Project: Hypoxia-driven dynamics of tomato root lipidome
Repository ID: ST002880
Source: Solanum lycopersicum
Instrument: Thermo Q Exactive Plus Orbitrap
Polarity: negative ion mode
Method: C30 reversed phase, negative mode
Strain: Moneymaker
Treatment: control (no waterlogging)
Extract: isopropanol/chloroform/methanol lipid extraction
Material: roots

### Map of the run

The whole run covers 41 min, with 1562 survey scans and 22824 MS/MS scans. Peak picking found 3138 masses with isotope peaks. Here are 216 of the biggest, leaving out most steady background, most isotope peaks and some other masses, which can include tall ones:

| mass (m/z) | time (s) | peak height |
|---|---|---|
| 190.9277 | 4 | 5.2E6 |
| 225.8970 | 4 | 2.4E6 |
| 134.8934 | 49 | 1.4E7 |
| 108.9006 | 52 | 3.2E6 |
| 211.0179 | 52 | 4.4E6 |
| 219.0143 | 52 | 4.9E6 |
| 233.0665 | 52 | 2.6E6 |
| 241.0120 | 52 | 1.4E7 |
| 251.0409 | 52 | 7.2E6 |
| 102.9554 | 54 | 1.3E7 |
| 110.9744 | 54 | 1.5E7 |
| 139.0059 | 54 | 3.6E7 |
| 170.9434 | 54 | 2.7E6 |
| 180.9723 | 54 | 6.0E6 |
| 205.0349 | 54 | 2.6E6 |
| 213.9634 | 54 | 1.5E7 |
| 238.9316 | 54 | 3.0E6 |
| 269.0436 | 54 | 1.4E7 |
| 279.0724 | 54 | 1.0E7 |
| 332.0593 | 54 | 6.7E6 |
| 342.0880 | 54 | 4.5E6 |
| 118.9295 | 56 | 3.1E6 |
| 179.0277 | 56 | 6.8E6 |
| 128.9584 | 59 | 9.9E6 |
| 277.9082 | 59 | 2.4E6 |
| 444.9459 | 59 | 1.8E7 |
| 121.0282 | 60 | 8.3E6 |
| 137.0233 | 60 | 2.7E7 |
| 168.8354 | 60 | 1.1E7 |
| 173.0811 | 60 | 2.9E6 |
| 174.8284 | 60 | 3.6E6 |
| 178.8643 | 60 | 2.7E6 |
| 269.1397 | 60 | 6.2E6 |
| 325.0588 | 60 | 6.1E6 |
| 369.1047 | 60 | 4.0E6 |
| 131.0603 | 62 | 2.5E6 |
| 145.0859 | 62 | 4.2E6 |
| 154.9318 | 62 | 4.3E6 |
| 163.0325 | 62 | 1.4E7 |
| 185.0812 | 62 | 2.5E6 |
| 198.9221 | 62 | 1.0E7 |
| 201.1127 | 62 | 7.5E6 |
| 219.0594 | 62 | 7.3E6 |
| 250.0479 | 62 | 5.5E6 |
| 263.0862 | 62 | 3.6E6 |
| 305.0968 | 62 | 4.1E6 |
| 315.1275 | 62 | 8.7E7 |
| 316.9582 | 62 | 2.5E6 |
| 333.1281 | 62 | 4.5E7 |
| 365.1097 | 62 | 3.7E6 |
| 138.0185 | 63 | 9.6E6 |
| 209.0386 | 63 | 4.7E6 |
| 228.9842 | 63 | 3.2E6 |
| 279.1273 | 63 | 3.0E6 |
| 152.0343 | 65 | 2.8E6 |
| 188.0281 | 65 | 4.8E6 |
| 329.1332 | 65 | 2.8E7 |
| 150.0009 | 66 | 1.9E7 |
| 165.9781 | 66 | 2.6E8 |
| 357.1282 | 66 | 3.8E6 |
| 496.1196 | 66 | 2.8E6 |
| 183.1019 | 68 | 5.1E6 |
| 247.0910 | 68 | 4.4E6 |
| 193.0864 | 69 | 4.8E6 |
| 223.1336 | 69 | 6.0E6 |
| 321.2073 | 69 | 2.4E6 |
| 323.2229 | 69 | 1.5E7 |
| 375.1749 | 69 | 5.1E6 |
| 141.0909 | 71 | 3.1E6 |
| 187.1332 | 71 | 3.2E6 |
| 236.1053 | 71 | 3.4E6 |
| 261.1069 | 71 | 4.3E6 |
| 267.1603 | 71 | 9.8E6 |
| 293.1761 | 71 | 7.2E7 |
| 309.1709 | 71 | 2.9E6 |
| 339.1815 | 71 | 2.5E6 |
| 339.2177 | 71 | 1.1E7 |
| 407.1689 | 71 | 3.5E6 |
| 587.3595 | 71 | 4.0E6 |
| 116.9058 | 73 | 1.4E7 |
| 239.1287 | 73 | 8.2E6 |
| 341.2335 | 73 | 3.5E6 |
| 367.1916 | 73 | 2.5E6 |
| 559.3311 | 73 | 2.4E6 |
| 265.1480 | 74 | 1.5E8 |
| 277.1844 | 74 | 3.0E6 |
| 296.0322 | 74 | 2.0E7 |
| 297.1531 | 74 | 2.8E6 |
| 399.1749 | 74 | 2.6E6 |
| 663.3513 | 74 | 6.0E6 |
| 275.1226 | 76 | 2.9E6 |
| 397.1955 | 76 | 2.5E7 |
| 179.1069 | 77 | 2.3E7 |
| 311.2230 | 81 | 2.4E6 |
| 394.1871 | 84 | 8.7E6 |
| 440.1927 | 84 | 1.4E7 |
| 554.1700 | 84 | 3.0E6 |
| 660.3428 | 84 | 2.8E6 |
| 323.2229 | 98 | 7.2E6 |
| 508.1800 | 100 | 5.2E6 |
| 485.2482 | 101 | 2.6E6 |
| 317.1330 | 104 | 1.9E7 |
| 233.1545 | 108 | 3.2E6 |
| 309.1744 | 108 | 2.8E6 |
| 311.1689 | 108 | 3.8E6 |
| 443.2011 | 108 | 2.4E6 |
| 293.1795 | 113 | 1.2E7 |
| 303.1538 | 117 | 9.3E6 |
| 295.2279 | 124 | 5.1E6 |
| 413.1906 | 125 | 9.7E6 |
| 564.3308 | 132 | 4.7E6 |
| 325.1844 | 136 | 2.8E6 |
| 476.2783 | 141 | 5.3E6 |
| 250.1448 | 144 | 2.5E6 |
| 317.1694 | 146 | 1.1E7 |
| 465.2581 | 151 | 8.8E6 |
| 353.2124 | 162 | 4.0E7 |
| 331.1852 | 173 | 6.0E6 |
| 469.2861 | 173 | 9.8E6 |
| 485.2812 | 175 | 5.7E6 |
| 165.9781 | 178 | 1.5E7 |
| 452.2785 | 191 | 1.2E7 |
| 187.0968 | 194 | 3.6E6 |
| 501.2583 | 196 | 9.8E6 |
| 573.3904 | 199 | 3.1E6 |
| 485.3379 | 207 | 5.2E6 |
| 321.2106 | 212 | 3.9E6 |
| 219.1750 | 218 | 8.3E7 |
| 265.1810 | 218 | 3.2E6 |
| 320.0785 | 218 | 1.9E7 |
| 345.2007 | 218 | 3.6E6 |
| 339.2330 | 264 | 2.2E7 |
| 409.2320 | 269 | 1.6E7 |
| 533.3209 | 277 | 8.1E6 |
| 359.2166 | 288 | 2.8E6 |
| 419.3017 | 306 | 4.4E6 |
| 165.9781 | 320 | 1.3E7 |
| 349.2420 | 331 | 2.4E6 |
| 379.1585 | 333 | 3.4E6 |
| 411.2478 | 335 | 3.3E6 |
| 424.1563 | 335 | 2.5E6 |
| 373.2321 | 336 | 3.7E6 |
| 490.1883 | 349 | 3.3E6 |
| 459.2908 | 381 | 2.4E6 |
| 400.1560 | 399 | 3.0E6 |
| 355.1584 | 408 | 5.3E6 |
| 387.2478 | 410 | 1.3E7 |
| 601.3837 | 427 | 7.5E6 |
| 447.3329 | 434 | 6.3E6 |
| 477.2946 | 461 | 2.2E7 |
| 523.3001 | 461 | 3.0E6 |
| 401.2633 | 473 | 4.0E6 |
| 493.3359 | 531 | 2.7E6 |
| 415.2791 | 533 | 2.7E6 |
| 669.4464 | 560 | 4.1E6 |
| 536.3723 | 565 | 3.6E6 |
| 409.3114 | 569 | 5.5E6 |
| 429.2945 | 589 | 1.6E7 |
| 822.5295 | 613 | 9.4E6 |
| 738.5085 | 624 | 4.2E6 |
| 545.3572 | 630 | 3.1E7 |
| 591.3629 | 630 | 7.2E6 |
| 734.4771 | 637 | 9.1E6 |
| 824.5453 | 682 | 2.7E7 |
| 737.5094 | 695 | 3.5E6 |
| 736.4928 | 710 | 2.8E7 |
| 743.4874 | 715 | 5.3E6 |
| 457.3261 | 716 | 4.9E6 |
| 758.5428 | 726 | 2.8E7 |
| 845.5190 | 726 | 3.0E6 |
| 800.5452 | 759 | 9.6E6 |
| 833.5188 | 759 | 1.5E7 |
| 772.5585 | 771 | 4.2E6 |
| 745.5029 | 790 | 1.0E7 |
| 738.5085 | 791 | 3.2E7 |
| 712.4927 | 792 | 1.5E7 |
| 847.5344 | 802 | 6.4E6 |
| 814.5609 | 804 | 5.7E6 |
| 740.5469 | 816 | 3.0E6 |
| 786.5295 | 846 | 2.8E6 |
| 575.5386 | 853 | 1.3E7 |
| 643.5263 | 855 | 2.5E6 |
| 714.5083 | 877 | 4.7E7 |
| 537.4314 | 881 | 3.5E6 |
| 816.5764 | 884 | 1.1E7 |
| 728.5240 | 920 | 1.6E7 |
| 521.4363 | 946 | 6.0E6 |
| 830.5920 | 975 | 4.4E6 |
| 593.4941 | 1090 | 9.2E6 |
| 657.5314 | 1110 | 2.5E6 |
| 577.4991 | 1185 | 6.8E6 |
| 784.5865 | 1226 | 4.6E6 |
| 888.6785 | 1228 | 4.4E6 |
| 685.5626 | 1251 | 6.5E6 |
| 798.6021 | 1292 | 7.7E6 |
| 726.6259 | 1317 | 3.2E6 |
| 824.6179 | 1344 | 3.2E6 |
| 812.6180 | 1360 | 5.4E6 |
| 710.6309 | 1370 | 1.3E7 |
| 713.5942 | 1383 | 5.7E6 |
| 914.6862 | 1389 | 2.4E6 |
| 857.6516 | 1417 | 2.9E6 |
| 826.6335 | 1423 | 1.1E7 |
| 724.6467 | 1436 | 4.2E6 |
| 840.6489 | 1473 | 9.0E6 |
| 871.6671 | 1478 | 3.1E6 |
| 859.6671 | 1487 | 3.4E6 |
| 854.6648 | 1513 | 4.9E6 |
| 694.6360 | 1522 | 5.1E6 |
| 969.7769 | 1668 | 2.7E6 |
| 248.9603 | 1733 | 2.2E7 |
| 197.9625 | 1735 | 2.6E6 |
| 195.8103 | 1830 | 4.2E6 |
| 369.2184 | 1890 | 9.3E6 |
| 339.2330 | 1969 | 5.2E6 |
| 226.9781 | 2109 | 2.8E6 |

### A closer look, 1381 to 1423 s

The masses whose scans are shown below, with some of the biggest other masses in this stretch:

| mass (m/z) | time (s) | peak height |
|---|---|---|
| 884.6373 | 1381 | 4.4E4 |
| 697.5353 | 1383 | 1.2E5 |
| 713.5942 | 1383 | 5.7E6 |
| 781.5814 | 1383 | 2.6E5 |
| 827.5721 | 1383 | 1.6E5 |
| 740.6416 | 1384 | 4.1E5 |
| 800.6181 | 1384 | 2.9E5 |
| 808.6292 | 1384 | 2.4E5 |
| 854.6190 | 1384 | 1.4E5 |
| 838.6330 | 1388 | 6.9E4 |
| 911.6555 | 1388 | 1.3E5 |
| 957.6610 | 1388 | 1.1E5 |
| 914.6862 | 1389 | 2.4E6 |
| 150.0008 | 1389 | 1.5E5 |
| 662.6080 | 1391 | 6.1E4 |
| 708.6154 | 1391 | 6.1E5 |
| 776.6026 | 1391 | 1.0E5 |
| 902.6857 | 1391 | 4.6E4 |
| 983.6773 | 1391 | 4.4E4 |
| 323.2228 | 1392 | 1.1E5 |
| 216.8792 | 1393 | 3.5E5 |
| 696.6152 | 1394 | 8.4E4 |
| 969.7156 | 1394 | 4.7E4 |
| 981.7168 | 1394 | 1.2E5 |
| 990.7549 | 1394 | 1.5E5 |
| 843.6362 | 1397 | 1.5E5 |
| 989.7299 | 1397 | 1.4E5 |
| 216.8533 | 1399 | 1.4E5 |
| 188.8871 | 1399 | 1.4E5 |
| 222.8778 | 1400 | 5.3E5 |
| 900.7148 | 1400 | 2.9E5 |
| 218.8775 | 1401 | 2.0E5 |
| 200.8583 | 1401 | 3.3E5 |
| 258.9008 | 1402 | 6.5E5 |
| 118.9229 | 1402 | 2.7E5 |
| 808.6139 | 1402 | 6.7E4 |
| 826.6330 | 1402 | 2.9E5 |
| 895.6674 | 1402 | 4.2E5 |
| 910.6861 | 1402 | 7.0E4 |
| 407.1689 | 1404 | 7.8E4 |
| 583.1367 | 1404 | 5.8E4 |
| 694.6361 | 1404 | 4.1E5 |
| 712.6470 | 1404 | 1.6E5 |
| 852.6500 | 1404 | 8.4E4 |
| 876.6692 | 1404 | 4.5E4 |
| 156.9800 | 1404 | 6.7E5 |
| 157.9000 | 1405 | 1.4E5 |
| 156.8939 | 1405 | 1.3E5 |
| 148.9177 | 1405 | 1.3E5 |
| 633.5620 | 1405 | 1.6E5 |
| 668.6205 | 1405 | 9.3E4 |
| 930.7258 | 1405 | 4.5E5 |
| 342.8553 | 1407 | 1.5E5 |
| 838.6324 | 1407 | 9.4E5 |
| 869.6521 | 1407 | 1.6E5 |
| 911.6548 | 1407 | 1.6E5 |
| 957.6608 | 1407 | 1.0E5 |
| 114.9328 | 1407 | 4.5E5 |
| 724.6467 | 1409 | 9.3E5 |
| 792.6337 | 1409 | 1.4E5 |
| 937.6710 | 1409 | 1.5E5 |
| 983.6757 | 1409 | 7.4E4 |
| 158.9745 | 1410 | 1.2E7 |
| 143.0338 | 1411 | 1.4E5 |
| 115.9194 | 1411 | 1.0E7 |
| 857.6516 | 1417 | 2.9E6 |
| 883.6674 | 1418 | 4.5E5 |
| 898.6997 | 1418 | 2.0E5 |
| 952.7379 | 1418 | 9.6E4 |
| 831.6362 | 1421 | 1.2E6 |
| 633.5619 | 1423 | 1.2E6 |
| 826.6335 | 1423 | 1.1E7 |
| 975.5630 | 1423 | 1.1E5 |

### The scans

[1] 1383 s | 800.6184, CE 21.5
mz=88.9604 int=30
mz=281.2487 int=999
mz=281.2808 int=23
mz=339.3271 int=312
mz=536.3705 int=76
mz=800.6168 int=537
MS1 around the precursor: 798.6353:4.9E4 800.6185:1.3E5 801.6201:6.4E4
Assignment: [M-H]- of PE 18:1_22:0, C45H88NO8P (rule-based lipid annotation). Double-bond positions are not determined.
Assigned peaks: 281.2487 C18H33O2-; 339.3271 C22H43O2-; 536.3705 C27H55NO7P-; 800.6168 C45H87NO8P- (precursor)

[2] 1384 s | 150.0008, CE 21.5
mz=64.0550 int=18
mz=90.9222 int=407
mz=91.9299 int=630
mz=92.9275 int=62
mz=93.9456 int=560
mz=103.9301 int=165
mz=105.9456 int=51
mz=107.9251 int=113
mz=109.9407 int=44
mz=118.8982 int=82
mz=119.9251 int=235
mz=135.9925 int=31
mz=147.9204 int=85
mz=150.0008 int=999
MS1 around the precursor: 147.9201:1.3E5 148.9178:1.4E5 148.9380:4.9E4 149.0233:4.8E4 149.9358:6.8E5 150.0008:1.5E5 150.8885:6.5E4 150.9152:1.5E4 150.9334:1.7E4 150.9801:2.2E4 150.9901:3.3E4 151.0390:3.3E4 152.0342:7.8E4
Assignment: Likely inorganic or metal-containing ion. Confidence 0.80. The spectrum may be mixed.

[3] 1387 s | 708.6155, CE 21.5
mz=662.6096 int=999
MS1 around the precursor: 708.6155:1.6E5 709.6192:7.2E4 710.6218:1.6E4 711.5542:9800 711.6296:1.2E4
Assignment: Composition C43H82NO6-; not identified further. Confidence 0.92.
Assigned peaks: 662.6096 C42H80NO4- loss of CH2O2

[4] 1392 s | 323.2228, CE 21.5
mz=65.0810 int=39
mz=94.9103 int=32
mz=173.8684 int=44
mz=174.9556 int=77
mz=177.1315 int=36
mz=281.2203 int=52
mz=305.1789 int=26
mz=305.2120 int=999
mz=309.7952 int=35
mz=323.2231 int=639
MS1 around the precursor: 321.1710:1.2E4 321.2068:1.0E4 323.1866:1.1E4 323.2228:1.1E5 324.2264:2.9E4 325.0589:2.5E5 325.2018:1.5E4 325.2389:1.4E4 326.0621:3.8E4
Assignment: Ion formula probably C19H31O4-. The call may need more than this one scan. Confidence 0.84.
Assigned peaks: 305.2120 C19H29O3- loss of H2O; 323.2231 C19H31O4- (precursor)
Possible structures for C19H32O4 [M-H]- (probability): CC12CCC3C(CCC4CCCCC43C)C1C(O)(O)C(O)(O)C2 0.06; something else 0.94

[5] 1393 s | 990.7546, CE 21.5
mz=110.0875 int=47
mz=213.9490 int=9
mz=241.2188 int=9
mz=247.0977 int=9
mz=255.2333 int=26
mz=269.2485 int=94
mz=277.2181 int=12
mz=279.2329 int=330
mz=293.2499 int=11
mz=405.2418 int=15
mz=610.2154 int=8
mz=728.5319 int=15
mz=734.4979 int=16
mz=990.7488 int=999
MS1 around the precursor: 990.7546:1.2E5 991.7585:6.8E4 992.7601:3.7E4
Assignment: C58H105NO9P-; most likely C58H106NO9P as [M-H]-. No structure assigned. Confidence 0.82. Class: Glycerophospholipids.
Assigned peaks: 255.2333 C16H31O2-; 269.2485 C17H33O2-; 279.2329 C18H31O2-; 405.2418 C20H38O6P-; 990.7488 C58H105NO9P- (precursor)

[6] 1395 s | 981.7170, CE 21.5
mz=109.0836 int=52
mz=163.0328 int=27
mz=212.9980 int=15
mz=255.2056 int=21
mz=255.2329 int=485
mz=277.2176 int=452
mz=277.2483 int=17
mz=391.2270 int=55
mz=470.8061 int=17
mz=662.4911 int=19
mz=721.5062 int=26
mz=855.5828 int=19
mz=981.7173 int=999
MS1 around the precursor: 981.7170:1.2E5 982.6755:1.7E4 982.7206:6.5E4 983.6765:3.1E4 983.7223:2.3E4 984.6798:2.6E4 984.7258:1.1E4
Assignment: C56H102O11P-; most likely C56H103O11P as [M-H]-. No structure assigned. Confidence 0.95.
Assigned peaks: 255.2329 C16H31O2-; 277.2176 C18H29O2-; 391.2270 C26H31O3-; 981.7173 C56H102O11P- (precursor)
Possible structures for C56H103O11P [M-H]- (probability): CCC=CCC=CCC=CCCCCCCCC(=O)OCC(COP(=O)(O)OCC(CO)OC(=O)CCCCCCCCCCCCCCC)OC(=O)CCCCCCCCCCCCCCC 0.13; CCC=CCC=CCC=CCCCCCCCC(=O)OC(COC(=O)CCCCCCCCCCCCCCC)COP(=O)(O)OCC(CO)OC(=O)CCCCCCCCCCCCCCC 0.12; something else 0.75

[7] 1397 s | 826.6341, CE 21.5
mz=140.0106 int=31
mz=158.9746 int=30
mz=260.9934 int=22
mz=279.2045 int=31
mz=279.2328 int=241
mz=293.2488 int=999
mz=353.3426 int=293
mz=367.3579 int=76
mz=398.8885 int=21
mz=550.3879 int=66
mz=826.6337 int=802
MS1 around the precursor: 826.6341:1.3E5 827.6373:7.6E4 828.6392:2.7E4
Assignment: Fragments are those of a phosphatidylethanolamine. Mass fits PE 19:2_23:0, C47H90NO8P, as [M-H]-. Chain lengths come from the fragments; sn-positions and double-bond positions are open.
Assigned peaks: 279.2328 C18H31O2-; 293.2488 C19H33O2-; 353.3426 C23H45O2-; 367.3579 C24H47O2-; 550.3879 C28H57NO7P-; 826.6337 C47H89NO8P- (precursor)

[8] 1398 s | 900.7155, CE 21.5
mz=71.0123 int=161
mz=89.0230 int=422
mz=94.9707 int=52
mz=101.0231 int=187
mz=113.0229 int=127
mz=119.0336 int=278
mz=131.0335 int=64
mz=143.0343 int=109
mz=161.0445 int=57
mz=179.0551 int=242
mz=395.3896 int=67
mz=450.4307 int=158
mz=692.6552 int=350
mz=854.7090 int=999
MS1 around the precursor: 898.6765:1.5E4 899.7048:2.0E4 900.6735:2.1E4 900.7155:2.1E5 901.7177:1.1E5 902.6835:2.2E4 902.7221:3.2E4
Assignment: Composition C51H98NO11-; not identified further. Confidence 0.96.
Assigned peaks: 143.0343 C6H7O4-; 179.0551 C6H11O6-; 395.3896 C26H51O2-; 450.4307 C29H56NO2-; 692.6552 C44H86NO4-; 854.7090 C50H96NO9- loss of CH2O2

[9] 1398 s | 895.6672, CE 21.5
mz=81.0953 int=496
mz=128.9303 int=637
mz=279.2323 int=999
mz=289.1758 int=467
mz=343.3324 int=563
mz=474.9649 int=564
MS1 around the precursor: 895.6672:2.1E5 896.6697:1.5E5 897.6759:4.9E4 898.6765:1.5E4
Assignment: [M+CH3COO]- of C53H88O7; a weak lead is CCC=CCC=CCC=CCCCCCCCC(=O)OCC1OC(OC2CCC3(C)C(=CCC4C3CCC3(C)C(C(C)CCC(CC)C(C)C)CCC43)C2)C(O)C(O)C1O or something close to it. Some main peaks are unassigned, so the spectrum may be mixed.

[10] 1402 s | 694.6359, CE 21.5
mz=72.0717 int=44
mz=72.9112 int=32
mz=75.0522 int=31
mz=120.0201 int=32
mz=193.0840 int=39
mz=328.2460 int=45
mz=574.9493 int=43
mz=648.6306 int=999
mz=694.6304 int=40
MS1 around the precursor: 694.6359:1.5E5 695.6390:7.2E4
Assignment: Composition C43H84NO5-; not identified further. Confidence 0.98. Class: Sphingolipids.
Assigned peaks: 648.6306 C42H82NO3- loss of CH2O2; 694.6304 C43H84NO5- (precursor)

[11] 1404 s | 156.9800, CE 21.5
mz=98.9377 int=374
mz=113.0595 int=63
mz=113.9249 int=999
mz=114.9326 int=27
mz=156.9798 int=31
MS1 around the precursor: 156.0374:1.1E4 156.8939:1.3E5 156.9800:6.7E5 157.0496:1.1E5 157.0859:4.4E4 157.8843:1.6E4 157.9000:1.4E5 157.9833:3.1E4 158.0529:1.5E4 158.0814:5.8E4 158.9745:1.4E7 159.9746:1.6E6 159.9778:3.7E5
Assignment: Likely inorganic or metal-containing ion. Confidence 0.80.

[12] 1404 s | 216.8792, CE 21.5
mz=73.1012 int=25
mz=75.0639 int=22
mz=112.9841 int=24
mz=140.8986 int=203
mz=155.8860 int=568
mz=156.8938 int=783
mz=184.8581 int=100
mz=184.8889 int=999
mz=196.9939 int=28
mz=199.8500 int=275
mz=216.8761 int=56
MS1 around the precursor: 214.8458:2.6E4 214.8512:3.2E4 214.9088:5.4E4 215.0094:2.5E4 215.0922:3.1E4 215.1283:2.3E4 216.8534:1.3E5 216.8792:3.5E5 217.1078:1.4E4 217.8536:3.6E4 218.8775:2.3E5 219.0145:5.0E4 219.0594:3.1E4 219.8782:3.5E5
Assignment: Likely inorganic or metal-containing ion. Confidence 0.80.

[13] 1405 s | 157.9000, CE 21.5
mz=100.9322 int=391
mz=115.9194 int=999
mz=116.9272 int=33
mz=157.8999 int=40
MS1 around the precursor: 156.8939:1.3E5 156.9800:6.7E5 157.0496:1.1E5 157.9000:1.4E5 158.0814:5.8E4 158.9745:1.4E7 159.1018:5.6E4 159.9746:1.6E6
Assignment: Likely inorganic or metal-containing ion. Confidence 0.80.

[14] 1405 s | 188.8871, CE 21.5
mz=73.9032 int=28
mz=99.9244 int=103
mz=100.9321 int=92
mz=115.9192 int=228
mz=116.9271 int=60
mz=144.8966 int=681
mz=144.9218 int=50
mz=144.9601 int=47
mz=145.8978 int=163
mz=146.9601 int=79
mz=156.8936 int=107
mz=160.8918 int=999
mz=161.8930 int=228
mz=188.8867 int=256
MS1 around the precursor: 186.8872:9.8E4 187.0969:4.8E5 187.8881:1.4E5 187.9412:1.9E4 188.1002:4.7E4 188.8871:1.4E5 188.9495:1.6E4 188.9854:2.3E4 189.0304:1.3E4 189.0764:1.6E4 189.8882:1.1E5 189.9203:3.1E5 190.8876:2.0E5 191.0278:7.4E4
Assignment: Likely inorganic or metal-containing ion. Confidence 0.80.

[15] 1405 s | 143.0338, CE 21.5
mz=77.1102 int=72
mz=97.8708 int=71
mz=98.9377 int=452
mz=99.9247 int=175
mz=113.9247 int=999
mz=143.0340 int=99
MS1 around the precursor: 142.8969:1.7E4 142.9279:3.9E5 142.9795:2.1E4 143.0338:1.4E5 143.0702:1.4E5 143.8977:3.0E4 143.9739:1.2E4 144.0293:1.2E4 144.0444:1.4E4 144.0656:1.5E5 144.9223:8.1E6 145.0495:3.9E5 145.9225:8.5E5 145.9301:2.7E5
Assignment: Likely inorganic or metal-containing ion. Confidence 0.80. The spectrum may be mixed.

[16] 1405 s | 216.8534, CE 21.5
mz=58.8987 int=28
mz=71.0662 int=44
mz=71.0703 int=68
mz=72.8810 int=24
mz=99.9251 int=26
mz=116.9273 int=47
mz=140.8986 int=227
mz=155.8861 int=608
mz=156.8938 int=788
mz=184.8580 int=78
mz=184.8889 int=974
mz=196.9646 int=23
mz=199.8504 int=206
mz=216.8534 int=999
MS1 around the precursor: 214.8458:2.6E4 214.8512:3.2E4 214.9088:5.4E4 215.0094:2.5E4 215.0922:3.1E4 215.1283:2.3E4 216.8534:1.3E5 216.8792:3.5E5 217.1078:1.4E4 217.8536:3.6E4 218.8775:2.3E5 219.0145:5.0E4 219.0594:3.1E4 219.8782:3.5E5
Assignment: Likely inorganic or metal-containing ion. Confidence 0.80. The spectrum may be mixed.

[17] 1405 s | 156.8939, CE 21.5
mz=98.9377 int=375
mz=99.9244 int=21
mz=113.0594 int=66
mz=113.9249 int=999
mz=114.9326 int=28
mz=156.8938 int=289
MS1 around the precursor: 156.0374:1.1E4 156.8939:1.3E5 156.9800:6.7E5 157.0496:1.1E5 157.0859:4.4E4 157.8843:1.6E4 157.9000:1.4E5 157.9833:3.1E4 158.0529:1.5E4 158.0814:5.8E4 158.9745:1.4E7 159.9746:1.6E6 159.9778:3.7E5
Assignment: Likely inorganic or metal-containing ion. Confidence 0.80. The spectrum may be mixed.

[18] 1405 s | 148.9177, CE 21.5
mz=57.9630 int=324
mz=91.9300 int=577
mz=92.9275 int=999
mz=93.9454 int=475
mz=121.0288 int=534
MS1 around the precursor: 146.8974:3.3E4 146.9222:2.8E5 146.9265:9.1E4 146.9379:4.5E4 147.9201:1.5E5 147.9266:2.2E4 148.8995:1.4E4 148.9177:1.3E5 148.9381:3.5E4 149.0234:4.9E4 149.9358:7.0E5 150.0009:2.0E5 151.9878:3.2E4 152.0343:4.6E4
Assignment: Likely inorganic or metal-containing ion. This scan alone may not settle the call. Confidence 0.78.

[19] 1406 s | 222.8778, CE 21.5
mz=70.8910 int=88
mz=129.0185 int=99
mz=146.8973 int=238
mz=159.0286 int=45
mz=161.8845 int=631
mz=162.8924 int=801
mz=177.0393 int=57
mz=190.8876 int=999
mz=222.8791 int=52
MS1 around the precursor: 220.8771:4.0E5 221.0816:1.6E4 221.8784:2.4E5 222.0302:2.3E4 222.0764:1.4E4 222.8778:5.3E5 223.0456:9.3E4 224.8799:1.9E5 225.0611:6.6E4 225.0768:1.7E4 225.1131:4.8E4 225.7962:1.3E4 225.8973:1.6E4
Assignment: Likely inorganic or metal-containing ion. Confidence 0.80.

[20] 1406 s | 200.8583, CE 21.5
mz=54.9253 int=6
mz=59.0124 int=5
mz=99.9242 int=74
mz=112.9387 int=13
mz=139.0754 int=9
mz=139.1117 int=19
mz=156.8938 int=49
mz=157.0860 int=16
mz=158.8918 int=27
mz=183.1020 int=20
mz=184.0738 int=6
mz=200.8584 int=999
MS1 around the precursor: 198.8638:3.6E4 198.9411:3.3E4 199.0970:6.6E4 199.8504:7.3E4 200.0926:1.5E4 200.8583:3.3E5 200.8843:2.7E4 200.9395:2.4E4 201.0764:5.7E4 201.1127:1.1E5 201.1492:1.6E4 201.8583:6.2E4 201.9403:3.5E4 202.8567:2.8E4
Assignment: Likely inorganic or metal-containing ion. Confidence 0.80.

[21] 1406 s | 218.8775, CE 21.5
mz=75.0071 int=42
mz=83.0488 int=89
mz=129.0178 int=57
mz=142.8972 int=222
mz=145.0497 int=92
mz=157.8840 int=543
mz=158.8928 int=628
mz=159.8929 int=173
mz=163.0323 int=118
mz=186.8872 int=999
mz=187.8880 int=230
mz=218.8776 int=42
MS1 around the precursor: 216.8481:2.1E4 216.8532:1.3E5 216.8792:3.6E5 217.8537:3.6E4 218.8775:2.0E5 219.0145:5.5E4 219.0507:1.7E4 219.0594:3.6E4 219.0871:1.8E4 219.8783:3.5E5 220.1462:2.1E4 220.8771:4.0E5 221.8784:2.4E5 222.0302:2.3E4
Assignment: Likely inorganic or metal-containing ion. Confidence 0.80.

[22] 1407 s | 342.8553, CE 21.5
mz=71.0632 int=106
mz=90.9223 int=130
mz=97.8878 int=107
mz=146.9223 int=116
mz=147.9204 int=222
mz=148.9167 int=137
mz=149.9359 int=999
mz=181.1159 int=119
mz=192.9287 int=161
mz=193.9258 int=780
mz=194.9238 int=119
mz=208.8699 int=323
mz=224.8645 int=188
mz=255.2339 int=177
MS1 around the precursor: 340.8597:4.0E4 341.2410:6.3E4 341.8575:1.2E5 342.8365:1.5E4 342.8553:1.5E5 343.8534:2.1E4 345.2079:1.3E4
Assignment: Likely inorganic or metal-containing ion. Confidence 0.80.

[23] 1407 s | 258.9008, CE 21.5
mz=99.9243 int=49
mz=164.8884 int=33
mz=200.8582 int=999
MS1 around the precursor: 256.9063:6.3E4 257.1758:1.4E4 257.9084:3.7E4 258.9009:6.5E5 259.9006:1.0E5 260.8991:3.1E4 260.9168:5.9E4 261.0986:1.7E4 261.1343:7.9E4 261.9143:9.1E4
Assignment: Likely inorganic or metal-containing ion. This scan alone may not settle the call. Confidence 0.78.

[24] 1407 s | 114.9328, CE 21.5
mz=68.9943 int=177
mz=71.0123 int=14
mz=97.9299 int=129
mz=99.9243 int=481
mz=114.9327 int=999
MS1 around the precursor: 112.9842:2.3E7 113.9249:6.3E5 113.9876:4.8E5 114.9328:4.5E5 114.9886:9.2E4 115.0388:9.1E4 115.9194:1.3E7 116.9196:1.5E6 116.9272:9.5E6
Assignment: Likely inorganic or metal-containing ion. This scan alone may not settle the call. Confidence 0.78.

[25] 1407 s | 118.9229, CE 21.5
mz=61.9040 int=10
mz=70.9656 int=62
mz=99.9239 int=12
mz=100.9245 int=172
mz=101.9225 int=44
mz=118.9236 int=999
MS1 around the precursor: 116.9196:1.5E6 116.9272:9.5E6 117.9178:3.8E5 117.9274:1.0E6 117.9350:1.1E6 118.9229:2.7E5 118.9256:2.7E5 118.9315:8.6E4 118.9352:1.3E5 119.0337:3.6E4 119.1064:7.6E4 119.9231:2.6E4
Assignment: Likely inorganic or metal-containing ion. Confidence 0.80. The spectrum may be mixed.

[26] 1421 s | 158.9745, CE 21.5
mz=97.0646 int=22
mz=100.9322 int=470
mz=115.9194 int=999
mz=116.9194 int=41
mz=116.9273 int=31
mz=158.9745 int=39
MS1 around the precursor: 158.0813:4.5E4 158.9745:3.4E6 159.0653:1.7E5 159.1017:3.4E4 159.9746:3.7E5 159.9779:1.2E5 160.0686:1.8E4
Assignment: Likely inorganic or metal-containing ion. Confidence 0.80.

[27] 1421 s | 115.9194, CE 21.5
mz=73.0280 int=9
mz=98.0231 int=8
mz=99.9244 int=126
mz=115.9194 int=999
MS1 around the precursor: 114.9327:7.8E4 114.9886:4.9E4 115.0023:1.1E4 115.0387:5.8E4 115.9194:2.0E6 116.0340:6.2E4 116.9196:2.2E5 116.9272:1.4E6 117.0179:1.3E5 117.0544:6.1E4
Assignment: Likely inorganic or metal-containing ion. Confidence 0.80.

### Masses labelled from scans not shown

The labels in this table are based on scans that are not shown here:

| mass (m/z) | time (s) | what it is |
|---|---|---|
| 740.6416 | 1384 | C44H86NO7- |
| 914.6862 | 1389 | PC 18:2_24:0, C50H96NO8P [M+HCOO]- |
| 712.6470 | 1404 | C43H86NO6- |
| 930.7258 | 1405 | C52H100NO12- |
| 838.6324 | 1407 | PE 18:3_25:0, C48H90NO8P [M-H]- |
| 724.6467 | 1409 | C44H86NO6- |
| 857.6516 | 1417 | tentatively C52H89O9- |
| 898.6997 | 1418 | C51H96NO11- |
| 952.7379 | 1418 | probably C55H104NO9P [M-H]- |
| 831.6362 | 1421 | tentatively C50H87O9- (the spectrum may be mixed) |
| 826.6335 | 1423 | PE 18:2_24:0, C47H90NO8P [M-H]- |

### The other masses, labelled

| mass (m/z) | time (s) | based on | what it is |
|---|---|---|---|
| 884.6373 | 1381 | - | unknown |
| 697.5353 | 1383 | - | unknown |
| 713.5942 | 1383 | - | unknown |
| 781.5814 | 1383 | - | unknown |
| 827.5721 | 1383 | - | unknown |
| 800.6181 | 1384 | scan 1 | PE 18:1_22:0, C45H88NO8P [M-H]- |
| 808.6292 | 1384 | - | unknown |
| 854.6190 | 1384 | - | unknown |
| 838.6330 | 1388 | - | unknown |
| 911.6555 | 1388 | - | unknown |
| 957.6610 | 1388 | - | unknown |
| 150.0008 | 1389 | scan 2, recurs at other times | probably an inorganic or metal-containing ion (perhaps background, or a peak's tail) |
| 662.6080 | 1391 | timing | probably [M-H]- of the molecule that gives 708.6154 (C42H81NO4) |
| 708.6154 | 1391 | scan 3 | C43H82NO6-, which with 662.6080 and 776.6026 fits [M+HCOO]- of C42H81NO4 |
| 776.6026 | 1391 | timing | probably [M+HCOO+HCOONa]- of the molecule that gives 708.6154 (C42H81NO4) |
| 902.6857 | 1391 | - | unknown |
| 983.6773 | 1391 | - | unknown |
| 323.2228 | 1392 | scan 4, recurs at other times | tentatively C19H31O4- (perhaps background, or a peak's tail) |
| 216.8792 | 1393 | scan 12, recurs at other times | probably an inorganic or metal-containing ion (perhaps background, or a peak's tail) |
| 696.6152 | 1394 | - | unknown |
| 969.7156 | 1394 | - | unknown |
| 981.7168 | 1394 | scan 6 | probably C56H103O11P [M-H]- |
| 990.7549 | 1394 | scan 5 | probably C58H106NO9P [M-H]- |
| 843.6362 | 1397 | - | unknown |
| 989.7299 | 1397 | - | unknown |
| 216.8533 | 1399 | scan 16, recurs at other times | probably an inorganic or metal-containing ion (perhaps background, or a peak's tail) |
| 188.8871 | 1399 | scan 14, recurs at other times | probably an inorganic or metal-containing ion (perhaps background, or a peak's tail) |
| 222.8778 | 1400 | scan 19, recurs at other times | probably an inorganic or metal-containing ion (perhaps background, or a peak's tail) |
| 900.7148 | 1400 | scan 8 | C51H98NO11- |
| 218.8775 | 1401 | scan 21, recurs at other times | probably an inorganic or metal-containing ion (perhaps background, or a peak's tail) |
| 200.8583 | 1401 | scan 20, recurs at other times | probably an inorganic or metal-containing ion (perhaps background, or a peak's tail) |
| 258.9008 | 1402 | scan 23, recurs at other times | probably an inorganic or metal-containing ion (perhaps background, or a peak's tail) |
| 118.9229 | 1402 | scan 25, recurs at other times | probably an inorganic or metal-containing ion (perhaps background, or a peak's tail) |
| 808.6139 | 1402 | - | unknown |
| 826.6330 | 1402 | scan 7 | PE 19:2_23:0, C47H90NO8P [M-H]- |
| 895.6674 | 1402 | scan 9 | tentatively CCC=CCC=CCC=CCCCCCCCC(=O)OCC1OC(OC2CCC3(C)C(=CCC4C3CCC3(C)C(C(C)CCC(CC)C(C)C)CCC43)C2)C(O)C(O)C1O or an isomer, C53H88O7 [M+CH3COO]- (the spectrum may be mixed) |
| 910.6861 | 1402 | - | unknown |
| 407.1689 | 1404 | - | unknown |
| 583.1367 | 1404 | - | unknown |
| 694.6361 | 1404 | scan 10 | C43H84NO5- |
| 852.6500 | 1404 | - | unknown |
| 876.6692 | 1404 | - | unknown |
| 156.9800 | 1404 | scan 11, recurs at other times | probably an inorganic or metal-containing ion (perhaps background, or a peak's tail) |
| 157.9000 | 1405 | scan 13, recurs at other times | probably an inorganic or metal-containing ion (perhaps background, or a peak's tail) |
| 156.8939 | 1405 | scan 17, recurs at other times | probably an inorganic or metal-containing ion (perhaps background, or a peak's tail) |
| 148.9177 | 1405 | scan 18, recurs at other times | probably an inorganic or metal-containing ion (perhaps background, or a peak's tail) |
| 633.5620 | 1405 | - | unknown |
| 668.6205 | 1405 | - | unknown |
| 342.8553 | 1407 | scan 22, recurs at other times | probably an inorganic or metal-containing ion (perhaps background, or a peak's tail) |
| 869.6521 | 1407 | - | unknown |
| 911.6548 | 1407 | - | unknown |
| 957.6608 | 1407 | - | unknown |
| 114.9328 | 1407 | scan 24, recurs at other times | probably an inorganic or metal-containing ion (perhaps background, or a peak's tail) |
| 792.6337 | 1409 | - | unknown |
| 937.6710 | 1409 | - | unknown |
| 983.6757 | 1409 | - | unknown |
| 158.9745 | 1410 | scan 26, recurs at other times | probably an inorganic or metal-containing ion (perhaps background, or a peak's tail) |
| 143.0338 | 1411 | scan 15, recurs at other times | probably an inorganic or metal-containing ion (perhaps background, or a peak's tail) |
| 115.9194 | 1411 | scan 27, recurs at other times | probably an inorganic or metal-containing ion (perhaps background, or a peak's tail) |
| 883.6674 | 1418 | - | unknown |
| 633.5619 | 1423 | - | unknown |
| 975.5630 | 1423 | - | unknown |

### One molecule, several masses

- At 1391 s, 3 masses probably come from one molecule, C42H81NO4: 708.6154 [M+HCOO]-, 662.6080 [M-H]- and 776.6026 [M+HCOO+HCOONa]-.